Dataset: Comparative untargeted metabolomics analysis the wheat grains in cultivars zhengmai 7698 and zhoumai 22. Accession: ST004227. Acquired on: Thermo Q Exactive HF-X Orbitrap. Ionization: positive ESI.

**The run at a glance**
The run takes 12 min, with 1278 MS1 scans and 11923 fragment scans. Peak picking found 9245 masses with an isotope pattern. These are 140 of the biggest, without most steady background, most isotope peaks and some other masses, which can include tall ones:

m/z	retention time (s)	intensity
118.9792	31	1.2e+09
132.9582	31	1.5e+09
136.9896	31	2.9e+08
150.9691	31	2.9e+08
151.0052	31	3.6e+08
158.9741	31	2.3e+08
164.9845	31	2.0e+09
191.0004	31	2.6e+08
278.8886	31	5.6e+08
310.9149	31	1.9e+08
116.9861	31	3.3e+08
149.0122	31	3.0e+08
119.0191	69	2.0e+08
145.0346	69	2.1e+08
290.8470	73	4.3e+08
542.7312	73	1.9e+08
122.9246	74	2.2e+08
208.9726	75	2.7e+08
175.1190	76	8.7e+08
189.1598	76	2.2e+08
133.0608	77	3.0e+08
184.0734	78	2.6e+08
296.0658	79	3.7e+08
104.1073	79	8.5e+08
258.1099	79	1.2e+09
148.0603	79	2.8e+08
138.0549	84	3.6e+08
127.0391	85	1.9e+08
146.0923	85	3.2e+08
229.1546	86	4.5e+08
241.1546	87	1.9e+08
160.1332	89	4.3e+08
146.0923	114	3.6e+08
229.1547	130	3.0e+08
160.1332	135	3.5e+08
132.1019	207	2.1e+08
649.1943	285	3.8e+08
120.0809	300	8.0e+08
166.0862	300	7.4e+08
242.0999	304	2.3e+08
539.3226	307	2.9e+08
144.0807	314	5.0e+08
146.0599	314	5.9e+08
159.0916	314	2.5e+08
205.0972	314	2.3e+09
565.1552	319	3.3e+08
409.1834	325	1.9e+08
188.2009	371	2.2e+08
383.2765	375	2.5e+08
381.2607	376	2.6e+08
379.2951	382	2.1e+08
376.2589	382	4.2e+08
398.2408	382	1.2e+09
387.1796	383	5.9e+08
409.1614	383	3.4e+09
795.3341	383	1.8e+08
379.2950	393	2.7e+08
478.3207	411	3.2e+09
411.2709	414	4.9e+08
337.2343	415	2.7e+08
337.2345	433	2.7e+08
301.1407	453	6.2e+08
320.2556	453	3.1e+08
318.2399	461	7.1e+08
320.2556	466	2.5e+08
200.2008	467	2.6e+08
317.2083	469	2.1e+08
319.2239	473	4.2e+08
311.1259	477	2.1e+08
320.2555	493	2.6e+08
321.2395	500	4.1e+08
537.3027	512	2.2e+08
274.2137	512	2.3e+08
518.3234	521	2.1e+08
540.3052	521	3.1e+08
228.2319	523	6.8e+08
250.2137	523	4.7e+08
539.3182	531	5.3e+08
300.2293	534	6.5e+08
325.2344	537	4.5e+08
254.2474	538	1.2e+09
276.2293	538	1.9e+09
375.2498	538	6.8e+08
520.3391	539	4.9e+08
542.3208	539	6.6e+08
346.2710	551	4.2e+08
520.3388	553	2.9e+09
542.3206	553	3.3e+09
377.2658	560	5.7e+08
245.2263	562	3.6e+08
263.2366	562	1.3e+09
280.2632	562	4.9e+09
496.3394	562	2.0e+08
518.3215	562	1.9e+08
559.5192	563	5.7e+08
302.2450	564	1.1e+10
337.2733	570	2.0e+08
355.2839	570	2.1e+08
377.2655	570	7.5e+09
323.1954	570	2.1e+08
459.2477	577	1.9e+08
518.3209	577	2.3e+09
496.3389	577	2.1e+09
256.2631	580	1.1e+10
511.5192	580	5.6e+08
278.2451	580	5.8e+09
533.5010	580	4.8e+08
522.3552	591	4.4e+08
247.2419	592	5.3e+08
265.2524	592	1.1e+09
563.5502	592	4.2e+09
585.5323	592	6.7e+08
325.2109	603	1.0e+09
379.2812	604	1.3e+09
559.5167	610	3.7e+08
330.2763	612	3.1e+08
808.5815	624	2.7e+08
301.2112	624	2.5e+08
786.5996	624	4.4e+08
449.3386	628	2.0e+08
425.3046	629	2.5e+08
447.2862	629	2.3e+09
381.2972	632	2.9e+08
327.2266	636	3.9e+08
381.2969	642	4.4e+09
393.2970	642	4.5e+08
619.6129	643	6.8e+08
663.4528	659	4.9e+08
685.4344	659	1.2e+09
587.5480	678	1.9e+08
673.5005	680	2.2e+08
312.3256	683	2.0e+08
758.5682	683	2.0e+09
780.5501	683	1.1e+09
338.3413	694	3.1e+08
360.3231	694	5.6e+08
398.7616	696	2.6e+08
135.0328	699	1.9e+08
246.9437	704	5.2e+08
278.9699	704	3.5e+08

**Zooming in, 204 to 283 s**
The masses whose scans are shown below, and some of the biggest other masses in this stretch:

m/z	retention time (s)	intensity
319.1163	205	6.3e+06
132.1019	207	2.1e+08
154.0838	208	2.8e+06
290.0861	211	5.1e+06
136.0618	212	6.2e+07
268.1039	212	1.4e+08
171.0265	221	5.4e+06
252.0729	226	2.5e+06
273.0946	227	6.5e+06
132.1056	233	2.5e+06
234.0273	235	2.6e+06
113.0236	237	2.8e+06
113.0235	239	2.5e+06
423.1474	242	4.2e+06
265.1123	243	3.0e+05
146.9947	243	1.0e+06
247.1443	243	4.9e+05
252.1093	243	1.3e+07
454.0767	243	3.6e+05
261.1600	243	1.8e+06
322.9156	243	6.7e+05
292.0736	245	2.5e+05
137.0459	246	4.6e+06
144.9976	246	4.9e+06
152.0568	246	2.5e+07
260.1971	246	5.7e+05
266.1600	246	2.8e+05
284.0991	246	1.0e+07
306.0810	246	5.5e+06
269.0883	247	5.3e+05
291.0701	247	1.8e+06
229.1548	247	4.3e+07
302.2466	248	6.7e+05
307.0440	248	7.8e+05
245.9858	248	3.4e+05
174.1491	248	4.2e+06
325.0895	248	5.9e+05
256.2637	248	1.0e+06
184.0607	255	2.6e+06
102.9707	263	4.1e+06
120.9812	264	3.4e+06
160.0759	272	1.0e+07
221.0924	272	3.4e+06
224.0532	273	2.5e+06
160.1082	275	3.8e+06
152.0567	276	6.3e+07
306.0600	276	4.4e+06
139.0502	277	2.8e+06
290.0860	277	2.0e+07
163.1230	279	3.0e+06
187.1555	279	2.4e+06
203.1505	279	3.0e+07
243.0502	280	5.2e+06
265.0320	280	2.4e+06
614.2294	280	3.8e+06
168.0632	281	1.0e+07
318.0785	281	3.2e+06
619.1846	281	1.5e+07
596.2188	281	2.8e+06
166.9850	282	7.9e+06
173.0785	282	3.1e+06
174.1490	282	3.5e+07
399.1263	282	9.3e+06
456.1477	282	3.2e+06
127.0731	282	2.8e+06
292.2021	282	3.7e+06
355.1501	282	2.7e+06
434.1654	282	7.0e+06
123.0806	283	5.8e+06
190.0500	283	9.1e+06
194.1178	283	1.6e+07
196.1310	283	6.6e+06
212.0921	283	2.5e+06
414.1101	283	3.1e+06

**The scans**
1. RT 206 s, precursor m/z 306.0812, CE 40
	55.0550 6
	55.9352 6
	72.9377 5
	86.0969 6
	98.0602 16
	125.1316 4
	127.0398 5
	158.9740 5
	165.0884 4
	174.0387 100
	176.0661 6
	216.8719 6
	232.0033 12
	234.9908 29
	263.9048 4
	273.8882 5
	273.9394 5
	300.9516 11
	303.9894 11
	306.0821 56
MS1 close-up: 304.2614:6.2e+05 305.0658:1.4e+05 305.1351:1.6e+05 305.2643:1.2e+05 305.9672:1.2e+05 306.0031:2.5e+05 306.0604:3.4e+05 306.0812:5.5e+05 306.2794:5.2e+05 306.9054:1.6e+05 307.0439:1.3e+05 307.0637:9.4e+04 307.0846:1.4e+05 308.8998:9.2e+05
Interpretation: C10H13N5NaO5+; most likely C10H13N5O5 as [M+Na]+. No structure assigned. Likely class: Purine nucleosides.
Assigned peaks:
- 55.0550 C4H7+
- 98.0602 C5H8NO+
- 127.0398 C6H7O3+
- 174.0387 C5H5N5NaO+
- 176.0661 C5H10N3O4+
- 306.0821 C10H13N5NaO5+ precursor
Structure candidates for C10H13N5O5 [M+Na]+, most likely first:
- 0.27 Guanosine, Nc1nc2c(ncn2C2OC(CO)C(O)C2O)c(=O)[nH]1
- 0.03 Crotonoside, Nc1nc(O)nc2c1ncn2C1OC(CO)C(O)C1O
- 0.70 none of these

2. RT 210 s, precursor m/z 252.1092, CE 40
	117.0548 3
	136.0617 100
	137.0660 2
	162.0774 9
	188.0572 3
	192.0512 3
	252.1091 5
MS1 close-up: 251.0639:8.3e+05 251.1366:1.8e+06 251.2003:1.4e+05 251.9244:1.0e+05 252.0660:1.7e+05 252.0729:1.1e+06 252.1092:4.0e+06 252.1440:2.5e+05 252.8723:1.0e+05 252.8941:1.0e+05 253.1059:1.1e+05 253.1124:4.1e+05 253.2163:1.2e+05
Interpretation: Tentatively Deoxyadenosine, Nc1ncnc2c1ncn2C1CC(O)C(CO)O1 (C10H13N5O3, [M+H]+).
Assigned peaks:
- 136.0617 C5H6N5+
- 162.0774 C7H8N5+ (C3H6O3 lost)
- 252.1091 C10H14N5O3+ precursor
Structure candidates for C10H13N5O3 [M+H]+, most likely first:
- 0.55 Deoxyadenosine, Nc1ncnc2c1ncn2C1CC(O)C(CO)O1
- 0.05 5'-deoxyadenosine, CC1OC(n2cnc3c(N)ncnc32)C(O)C1O
- 0.40 none of these

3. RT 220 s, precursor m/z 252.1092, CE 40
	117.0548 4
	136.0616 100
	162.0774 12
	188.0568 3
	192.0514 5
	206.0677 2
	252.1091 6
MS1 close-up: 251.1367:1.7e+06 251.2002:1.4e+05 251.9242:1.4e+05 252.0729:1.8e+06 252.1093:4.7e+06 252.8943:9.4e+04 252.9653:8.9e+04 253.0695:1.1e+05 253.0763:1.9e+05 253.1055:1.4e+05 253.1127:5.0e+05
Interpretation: [M+H]+ of C10H13N5O3; probably Deoxyadenosine, Nc1ncnc2c1ncn2C1CC(O)C(CO)O1 or a near isomer. Likely class: Purine nucleosides.
Assigned peaks:
- 136.0616 C5H6N5+
- 162.0774 C7H8N5+ (C3H6O3 lost)
- 192.0514 C7H6N5O2+ (C3H8O lost)
- 252.1091 C10H14N5O3+ precursor

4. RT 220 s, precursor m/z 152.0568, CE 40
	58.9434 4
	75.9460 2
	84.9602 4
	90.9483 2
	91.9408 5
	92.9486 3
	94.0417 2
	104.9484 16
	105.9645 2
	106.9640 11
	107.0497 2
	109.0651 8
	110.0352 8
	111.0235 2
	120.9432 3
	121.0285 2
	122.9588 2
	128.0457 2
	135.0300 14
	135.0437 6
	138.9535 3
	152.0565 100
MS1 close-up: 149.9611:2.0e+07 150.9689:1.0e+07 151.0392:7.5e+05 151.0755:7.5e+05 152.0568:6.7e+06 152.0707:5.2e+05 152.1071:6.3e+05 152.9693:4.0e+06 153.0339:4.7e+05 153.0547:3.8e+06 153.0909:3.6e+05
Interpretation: The ion is C5H6N5O+.

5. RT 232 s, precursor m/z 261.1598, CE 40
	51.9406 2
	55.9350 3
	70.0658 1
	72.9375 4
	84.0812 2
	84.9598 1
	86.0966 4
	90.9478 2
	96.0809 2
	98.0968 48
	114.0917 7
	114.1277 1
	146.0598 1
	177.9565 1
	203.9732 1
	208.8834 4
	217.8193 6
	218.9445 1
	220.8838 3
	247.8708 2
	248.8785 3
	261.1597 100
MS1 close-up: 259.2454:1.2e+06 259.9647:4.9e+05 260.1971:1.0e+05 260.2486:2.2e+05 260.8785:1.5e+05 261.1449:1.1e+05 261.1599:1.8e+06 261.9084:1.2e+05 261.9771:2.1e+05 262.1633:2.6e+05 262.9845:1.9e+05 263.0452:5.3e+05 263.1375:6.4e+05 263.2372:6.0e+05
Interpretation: By mass alone: 114.0917 C6H12NO+, 98.0968 C6H12N+, 86.0966 C5H12N+. Formula candidates: C15H21N2O2+ 0.47.

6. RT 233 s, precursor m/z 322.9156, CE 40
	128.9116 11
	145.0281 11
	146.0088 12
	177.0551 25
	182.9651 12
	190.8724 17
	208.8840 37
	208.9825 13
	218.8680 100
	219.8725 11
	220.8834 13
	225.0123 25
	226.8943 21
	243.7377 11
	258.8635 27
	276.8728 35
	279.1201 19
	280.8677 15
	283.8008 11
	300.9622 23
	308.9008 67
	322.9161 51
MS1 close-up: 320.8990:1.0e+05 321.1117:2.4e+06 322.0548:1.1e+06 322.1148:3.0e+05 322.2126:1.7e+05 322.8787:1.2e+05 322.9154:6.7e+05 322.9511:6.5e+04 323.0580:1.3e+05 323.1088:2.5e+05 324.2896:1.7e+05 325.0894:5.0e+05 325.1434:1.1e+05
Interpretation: Reads as inorganic or metal-containing ion. The spectrum may be mixed.

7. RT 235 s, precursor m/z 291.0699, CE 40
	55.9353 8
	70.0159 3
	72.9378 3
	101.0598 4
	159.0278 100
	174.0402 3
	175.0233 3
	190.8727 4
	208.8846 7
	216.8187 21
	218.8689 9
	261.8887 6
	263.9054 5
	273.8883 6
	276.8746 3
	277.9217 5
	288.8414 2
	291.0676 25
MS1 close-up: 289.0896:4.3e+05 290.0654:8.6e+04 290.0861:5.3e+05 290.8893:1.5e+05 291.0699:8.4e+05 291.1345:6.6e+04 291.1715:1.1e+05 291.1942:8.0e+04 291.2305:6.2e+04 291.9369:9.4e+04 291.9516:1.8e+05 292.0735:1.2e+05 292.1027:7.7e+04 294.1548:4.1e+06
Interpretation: Likely Inosine, O=c1nc[nH]c2c1ncn2C1OC(CO)C(O)C1O (C10H12N4O5, [M+Na]+). Likely class: Purine nucleosides.
Assigned peaks:
- 159.0278 C5H4N4NaO+
- 291.0676 C10H12N4NaO5+ precursor
Structure candidates for C10H12N4O5 [M+Na]+, most likely first:
- 0.78 Inosine, O=c1nc[nH]c2c1ncn2C1OC(CO)C(O)C1O
- 0.22 none of these

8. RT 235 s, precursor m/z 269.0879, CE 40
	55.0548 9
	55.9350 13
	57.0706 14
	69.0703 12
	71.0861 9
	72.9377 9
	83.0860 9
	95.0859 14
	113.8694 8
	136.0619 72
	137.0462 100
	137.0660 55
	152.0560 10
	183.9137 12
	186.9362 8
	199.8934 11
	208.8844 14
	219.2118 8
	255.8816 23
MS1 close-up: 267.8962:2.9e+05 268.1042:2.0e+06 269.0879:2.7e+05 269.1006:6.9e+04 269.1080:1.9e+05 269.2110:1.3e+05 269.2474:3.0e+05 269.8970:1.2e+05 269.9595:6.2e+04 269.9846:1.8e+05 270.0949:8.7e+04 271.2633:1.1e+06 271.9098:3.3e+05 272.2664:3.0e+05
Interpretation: Appears at about the same time as scan 7, and the two masses fit one molecule, C10H12N4O5, as [M+Na]+ there and [M+H]+ here. Likely Inosine, O=c1nc[nH]c2c1ncn2C1OC(CO)C(O)C1O (C10H12N4O5, [M+H]+). The spectrum may be mixed.

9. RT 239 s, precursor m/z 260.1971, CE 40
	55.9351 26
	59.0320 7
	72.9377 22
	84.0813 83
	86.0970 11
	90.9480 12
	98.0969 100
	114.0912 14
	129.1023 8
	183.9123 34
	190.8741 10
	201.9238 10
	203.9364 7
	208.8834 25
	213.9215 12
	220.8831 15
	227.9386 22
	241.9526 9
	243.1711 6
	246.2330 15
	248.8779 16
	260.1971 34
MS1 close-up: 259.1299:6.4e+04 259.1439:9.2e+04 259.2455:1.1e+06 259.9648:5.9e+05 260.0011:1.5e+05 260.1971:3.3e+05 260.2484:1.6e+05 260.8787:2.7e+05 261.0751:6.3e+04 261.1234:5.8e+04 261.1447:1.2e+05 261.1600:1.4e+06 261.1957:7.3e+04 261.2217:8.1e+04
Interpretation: Tentative composition C12H26N3O3+. The spectrum may be mixed.

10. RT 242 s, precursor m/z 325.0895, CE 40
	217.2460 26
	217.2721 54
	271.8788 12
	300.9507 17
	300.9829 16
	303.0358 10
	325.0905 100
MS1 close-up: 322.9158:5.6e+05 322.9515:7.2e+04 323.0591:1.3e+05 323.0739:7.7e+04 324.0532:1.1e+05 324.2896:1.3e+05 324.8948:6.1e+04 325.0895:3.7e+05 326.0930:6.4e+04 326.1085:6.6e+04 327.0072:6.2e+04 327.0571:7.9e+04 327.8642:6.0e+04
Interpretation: Tentative composition C10H10N10NaO2+. Another ion of the same compound would help confirm this. Much of the strong signal is not assigned to this ion.

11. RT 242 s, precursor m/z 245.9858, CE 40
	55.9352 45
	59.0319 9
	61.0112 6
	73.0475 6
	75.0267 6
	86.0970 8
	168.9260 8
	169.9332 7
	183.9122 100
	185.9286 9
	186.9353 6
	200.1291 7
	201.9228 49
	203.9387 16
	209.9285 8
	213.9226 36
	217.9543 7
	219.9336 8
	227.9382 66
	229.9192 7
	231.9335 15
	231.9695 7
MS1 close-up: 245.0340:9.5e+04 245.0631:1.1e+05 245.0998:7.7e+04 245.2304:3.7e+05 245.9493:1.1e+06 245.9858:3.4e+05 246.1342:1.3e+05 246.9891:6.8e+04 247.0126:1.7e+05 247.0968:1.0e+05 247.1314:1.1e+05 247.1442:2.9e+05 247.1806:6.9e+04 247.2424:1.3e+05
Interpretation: Reads as inorganic or metal-containing ion. The spectrum may be mixed.

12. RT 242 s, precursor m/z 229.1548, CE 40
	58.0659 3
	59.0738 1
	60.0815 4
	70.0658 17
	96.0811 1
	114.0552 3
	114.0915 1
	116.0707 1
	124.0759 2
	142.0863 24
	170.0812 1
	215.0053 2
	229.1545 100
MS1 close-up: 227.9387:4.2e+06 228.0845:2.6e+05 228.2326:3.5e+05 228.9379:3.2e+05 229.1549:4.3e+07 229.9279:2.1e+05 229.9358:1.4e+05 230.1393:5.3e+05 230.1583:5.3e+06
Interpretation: Likely Tmap, CC(C(=O)N1CCCC1C(=O)[O-])[N+](C)(C)C (C11H21N2O3, [M]+). Likely class: Carboxylic acids and derivatives.
Assigned peaks:
- 58.0659 C3H8N+
- 60.0815 C3H10N+ protonated trimethylamine
- 70.0658 C4H8N+ pyrrolinium (proline/pyrrolidine immonium)
- 114.0552 C5H8NO2+
- 124.0759 C7H10NO+
- 142.0863 C7H12NO2+ (C4H9NO lost)
- 170.0812 C8H12NO3+ (C3H9N lost)
- 229.1545 C11H21N2O3+ precursor
Structure candidates for C11H20N2O3 [M]+, most likely first:
- 0.70 Tmap, CC(C(=O)N1CCCC1C(=O)[O-])[N+](C)(C)C
- 0.30 none of these

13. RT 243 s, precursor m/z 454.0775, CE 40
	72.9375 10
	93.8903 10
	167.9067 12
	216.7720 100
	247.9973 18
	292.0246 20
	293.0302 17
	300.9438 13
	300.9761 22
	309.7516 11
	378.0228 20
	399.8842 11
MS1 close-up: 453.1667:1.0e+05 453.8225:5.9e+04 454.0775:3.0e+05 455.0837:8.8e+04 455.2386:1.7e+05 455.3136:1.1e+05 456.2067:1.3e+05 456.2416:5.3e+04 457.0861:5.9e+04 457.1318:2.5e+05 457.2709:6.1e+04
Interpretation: Reads as inorganic or metal-containing ion.

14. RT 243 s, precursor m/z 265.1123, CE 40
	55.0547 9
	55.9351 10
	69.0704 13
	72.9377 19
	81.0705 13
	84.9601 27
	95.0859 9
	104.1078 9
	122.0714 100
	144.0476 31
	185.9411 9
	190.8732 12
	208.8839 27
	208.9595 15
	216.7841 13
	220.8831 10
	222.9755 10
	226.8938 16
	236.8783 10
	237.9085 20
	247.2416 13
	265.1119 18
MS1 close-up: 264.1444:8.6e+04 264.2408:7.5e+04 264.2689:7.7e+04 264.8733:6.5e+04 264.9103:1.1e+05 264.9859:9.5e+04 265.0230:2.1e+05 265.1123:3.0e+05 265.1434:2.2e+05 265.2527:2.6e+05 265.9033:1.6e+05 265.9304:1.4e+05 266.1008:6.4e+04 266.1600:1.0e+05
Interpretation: Tentative composition C12H17N4OS+. The spectrum may be mixed.

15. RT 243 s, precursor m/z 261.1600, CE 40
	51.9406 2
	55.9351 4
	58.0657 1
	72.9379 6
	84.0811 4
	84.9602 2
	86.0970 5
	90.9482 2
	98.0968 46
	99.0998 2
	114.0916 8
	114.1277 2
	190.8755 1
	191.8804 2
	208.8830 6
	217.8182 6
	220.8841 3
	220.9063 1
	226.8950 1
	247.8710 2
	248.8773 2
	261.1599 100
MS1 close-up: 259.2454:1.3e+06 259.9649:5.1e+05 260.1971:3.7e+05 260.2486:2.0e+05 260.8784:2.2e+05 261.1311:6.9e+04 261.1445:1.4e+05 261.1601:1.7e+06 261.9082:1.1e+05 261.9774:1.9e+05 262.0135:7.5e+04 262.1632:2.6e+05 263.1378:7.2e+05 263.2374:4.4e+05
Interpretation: By mass alone: 114.0916 C6H12NO+, 98.0968 C6H12N+, 86.0970 C5H12N+, 84.0811 C5H10N+. Formula candidates: C15H21N2O2+ 0.40.

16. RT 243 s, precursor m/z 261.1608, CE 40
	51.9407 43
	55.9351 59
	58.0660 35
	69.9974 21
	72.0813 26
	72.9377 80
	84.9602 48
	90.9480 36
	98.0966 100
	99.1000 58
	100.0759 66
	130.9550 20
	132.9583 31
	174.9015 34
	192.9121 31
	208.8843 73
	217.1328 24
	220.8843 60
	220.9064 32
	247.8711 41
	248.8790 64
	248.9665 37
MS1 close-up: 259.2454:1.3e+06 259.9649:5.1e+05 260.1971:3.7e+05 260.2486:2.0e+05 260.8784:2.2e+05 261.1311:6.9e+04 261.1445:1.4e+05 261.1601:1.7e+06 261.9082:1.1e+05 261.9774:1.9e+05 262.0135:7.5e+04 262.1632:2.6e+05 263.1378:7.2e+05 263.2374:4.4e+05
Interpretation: By mass alone: 100.0759 C5H10NO+, 98.0966 C6H12N+, 72.0813 C4H10N+, 58.0660 C3H8N+.

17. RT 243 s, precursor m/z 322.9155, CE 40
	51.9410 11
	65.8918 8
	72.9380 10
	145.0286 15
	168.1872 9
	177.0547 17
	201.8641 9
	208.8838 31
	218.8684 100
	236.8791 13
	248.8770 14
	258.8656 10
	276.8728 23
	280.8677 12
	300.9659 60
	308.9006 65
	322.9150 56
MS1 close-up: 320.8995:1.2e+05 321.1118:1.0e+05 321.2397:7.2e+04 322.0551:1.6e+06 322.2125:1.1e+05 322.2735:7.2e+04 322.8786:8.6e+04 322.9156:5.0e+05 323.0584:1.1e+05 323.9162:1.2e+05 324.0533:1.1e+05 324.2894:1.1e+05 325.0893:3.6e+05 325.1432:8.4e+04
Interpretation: Reads as inorganic or metal-containing ion.

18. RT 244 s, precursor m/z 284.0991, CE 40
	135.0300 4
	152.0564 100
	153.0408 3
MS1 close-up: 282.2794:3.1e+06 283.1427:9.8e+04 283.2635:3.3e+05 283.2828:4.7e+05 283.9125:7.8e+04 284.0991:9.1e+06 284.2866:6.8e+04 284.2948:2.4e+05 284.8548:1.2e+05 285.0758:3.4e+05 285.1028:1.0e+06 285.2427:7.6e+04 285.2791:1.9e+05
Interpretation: This mass peaks at the same time as that of scan 1, and together they fit one molecule, C10H13N5O5, as [M+Na]+ there and [M+H]+ here. [M+H]+ of C10H13N5O5; a weak lead is Guanosine, Nc1nc2c(ncn2C2OC(CO)C(O)C2O)c(=O)[nH]1 or something close to it.
Assigned peaks:
- 152.0564 C5H6N5O+
Structure candidates for C10H13N5O5 [M+H]+, most likely first:
- 0.07 Guanosine, Nc1nc2c(ncn2C2OC(CO)C(O)C2O)c(=O)[nH]1
- 0.04 Nc1[nH]c(=O)nc2c1ncn2C1(O)C(O)COC1CO
- 0.89 none of these

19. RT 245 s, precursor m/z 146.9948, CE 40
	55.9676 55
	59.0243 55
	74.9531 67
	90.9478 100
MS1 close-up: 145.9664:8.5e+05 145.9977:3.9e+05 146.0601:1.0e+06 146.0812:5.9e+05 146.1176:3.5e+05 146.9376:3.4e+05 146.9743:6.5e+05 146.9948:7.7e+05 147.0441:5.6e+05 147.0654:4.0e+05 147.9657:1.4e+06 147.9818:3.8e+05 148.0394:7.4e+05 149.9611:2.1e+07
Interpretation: Reads as inorganic or metal-containing ion. The spectrum may be mixed.

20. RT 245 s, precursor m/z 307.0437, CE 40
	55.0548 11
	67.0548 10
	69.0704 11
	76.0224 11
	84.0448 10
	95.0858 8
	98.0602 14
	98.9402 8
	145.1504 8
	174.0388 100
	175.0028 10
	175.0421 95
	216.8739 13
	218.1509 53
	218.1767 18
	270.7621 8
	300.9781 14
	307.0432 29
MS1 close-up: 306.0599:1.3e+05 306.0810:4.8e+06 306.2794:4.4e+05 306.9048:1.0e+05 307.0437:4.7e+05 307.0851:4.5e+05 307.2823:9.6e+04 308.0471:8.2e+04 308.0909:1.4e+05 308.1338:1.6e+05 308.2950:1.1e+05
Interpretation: Appears at about the same time as scan 7, and together they fit one molecule, C10H12N4O5, as [M+Na]+ there and [M+K]+ here. The ion is then C10H12KN4O5+.

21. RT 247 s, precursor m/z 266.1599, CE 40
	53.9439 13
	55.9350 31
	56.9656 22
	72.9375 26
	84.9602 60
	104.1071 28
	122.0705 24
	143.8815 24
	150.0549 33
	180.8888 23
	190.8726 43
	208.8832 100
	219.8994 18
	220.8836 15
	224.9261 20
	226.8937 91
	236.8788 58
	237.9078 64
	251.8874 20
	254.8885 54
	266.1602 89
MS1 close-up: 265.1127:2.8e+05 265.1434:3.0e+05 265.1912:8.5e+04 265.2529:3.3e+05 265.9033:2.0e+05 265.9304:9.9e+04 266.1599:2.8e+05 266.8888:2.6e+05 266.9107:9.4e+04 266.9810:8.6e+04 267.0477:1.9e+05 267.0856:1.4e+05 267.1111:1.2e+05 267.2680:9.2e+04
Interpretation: Tentative composition C11H24NO6+. This spectrum alone may not be enough to confirm it. Much of the strong signal is not assigned to this ion. The spectrum may be mixed.

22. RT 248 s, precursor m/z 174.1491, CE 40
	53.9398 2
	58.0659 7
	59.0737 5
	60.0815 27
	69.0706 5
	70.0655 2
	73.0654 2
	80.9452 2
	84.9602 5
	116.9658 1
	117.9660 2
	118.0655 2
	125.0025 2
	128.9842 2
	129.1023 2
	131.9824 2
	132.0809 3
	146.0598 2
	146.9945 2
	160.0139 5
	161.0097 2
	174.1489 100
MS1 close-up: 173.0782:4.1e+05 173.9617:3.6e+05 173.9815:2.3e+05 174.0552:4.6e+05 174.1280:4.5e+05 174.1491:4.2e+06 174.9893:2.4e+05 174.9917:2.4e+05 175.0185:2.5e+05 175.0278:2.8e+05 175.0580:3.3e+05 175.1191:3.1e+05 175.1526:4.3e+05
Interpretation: C9H20NO2+; most likely C9H19NO2 as [M+H]+. No structure assigned.
Assigned peaks:
- 58.0659 C3H8N+
- 60.0815 C3H10N+
- 69.0706 C5H9+
- 70.0655 C4H8N+
- 73.0654 C4H9O+
- 174.1489 C9H20NO2+ precursor

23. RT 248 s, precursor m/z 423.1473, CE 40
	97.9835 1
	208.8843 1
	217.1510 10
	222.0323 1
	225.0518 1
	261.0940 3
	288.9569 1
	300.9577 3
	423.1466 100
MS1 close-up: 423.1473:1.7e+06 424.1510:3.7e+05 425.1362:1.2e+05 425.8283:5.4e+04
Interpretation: Tentative composition C15H28NaO12+. A better scan would help confirm this.

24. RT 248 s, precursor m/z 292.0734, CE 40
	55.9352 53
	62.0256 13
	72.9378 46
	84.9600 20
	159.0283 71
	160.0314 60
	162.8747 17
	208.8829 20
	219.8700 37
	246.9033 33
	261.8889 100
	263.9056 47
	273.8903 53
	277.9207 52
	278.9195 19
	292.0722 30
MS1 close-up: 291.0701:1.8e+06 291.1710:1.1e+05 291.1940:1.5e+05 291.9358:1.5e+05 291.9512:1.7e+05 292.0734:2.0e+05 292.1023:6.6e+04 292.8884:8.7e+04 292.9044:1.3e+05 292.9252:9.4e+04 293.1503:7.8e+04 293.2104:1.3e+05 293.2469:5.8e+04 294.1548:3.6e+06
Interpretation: The ion is C10H12N4NaO5+. The selected precursor is its M+1 isotope peak. The spectrum may be mixed.

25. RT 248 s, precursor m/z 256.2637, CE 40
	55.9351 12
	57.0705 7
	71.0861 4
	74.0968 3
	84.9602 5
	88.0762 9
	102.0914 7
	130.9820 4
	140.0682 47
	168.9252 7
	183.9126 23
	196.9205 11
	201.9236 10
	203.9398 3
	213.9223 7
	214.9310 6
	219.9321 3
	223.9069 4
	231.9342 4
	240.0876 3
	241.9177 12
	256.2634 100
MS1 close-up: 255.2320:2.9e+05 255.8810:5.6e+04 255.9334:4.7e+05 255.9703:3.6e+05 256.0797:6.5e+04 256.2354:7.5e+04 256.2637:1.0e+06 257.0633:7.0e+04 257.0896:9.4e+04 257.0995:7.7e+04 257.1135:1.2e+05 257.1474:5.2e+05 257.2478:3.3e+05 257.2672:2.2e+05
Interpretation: C16H34NO+; most likely C16H33NO as [M+H]+. No structure assigned. Much of the strong signal is not assigned to this ion. The spectrum may be mixed.

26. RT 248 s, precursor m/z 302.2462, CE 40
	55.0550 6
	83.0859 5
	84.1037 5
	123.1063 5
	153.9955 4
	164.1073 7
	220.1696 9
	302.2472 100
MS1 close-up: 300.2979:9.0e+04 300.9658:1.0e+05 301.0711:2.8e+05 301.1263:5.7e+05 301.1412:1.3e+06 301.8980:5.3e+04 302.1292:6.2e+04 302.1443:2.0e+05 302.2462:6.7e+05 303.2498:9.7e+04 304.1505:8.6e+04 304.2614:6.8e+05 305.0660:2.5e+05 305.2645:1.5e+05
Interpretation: Tentative composition C20H32NO+.
Assigned peaks:
- 55.0550 C4H7+
- 83.0859 C6H11+
- 164.1073 C10H14NO+
- 220.1696 C14H22NO+ (C6H10 lost)
- 302.2472 C20H32NO+ precursor

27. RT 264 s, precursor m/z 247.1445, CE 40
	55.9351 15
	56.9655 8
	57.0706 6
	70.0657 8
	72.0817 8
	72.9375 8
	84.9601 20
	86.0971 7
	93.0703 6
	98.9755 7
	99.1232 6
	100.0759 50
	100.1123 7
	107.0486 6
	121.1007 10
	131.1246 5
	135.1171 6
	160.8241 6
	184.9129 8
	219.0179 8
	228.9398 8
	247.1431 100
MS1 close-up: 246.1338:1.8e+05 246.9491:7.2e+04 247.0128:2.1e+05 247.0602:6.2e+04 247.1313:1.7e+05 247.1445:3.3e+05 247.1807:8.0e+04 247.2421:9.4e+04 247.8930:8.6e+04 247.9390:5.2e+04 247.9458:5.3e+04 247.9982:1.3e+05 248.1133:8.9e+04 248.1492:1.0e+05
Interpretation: By mass alone: 135.1171 C10H15+, 100.1123 C6H14N+, 100.0759 C5H10NO+, 93.0703 C7H9+, 86.0971 C5H12N+, 72.0817 C4H10N+, 70.0657 C4H8N+, 57.0706 C4H9+. Commonly read as 70.0657 (proline immonium), though other structures fit. The spectrum may be mixed.

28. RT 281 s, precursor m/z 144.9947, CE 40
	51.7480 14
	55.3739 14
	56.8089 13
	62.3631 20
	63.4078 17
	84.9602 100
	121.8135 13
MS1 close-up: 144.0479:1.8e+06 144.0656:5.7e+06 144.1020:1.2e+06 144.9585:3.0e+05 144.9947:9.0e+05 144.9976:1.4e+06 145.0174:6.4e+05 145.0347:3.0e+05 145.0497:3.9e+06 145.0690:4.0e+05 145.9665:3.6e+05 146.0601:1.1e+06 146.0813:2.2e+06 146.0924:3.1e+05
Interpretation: Reads as inorganic or metal-containing ion. A better scan would help confirm this. The spectrum may be mixed.

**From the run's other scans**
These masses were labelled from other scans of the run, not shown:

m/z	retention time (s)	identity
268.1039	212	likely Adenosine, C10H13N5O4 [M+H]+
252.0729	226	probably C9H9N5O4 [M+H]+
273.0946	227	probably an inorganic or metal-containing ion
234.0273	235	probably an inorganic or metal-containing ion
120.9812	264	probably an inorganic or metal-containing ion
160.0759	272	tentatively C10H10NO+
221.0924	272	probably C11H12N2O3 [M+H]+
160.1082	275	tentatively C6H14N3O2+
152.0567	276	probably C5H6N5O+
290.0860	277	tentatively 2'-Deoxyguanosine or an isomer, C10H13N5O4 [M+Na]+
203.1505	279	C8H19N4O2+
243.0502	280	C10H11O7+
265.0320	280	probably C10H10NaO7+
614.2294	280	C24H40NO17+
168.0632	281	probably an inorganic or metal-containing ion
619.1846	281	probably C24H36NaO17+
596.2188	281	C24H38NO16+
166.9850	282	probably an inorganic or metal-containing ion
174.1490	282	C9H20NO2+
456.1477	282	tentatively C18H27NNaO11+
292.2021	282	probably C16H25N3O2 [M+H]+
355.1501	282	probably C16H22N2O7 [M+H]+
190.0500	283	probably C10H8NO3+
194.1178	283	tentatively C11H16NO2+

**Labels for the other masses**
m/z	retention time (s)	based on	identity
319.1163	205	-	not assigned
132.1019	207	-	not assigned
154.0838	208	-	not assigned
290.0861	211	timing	probably [M+Na]+ of the molecule that gives 268.1039 (likely Adenosine)
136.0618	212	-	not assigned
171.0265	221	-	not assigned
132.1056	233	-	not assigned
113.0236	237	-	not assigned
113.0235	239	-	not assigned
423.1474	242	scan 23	tentatively C15H28NaO12+
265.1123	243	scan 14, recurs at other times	tentatively C12H17N4OS+ (the spectrum may be mixed) (perhaps background, or a peak's tail)
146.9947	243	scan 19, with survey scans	probably an isotope peak of 144.9976
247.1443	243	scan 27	not assigned
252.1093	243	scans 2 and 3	likely Deoxyadenosine or an isomer, C10H13N5O3 [M+H]+
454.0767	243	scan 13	probably an inorganic or metal-containing ion
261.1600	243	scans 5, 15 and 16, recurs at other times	not assigned (perhaps background, or a peak's tail)
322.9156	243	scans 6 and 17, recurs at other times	probably an inorganic or metal-containing ion (perhaps background, or a peak's tail)
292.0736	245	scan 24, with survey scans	probably an isotope peak of 291.0701
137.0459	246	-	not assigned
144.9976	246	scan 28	probably an inorganic or metal-containing ion
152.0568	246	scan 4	probably C5H6N5O+
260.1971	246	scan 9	tentatively C12H26N3O3+ (the spectrum may be mixed)
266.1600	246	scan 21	tentatively C11H24NO6+ (the spectrum may be mixed)
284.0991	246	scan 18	tentatively Guanosine or an isomer, C10H13N5O5 [M+H]+
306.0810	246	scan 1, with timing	probably [M+Na]+ of the molecule that gives 284.0991 (tentatively Guanosine or an isomer)
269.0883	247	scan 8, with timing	probably [M+H]+ of the molecule that gives 291.0701 (likely Inosine)
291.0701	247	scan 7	likely Inosine, C10H12N4O5 [M+Na]+
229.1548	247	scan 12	likely Tmap, C11H21N2O3 [M]+
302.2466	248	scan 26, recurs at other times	tentatively C20H32NO+ (perhaps background, or a peak's tail)
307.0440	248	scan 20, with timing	probably [M+K]+ of the molecule that gives 291.0701 (likely Inosine)
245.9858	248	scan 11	probably an inorganic or metal-containing ion
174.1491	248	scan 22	probably C9H19NO2 [M+H]+
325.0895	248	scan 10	tentatively C10H10N10NaO2+ (the spectrum may be mixed)
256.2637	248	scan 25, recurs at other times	probably C16H33NO [M+H]+ (the spectrum may be mixed) (perhaps background, or a peak's tail)
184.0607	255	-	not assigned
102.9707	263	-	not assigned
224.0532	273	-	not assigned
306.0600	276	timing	probably [M+K]+ of the molecule that gives 290.0860 (tentatively 2'-Deoxyguanosine or an isomer)
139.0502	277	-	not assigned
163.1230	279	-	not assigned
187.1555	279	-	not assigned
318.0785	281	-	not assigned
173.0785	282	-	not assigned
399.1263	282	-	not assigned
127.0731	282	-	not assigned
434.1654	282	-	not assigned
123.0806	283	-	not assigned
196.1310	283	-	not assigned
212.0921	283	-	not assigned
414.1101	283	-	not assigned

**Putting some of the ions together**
- At 212 s, 2 masses probably come from one molecule, likely Adenosine (C10H13N5O4): 268.1039 [M+H]+ and 290.0861 [M+Na]+.
- At 246 s, 2 masses probably come from one molecule, tentatively Guanosine or an isomer (C10H13N5O5): 284.0991 [M+H]+ and 306.0810 [M+Na]+.
- At 247 s, 3 masses probably come from one molecule, likely Inosine (C10H12N4O5): 291.0701 [M+Na]+, 269.0883 [M+H]+ and 307.0440 [M+K]+.
- At 277 s, 2 masses probably come from one molecule, tentatively 2'-Deoxyguanosine or an isomer (C10H13N5O4): 290.0860 [M+Na]+ and 306.0600 [M+K]+.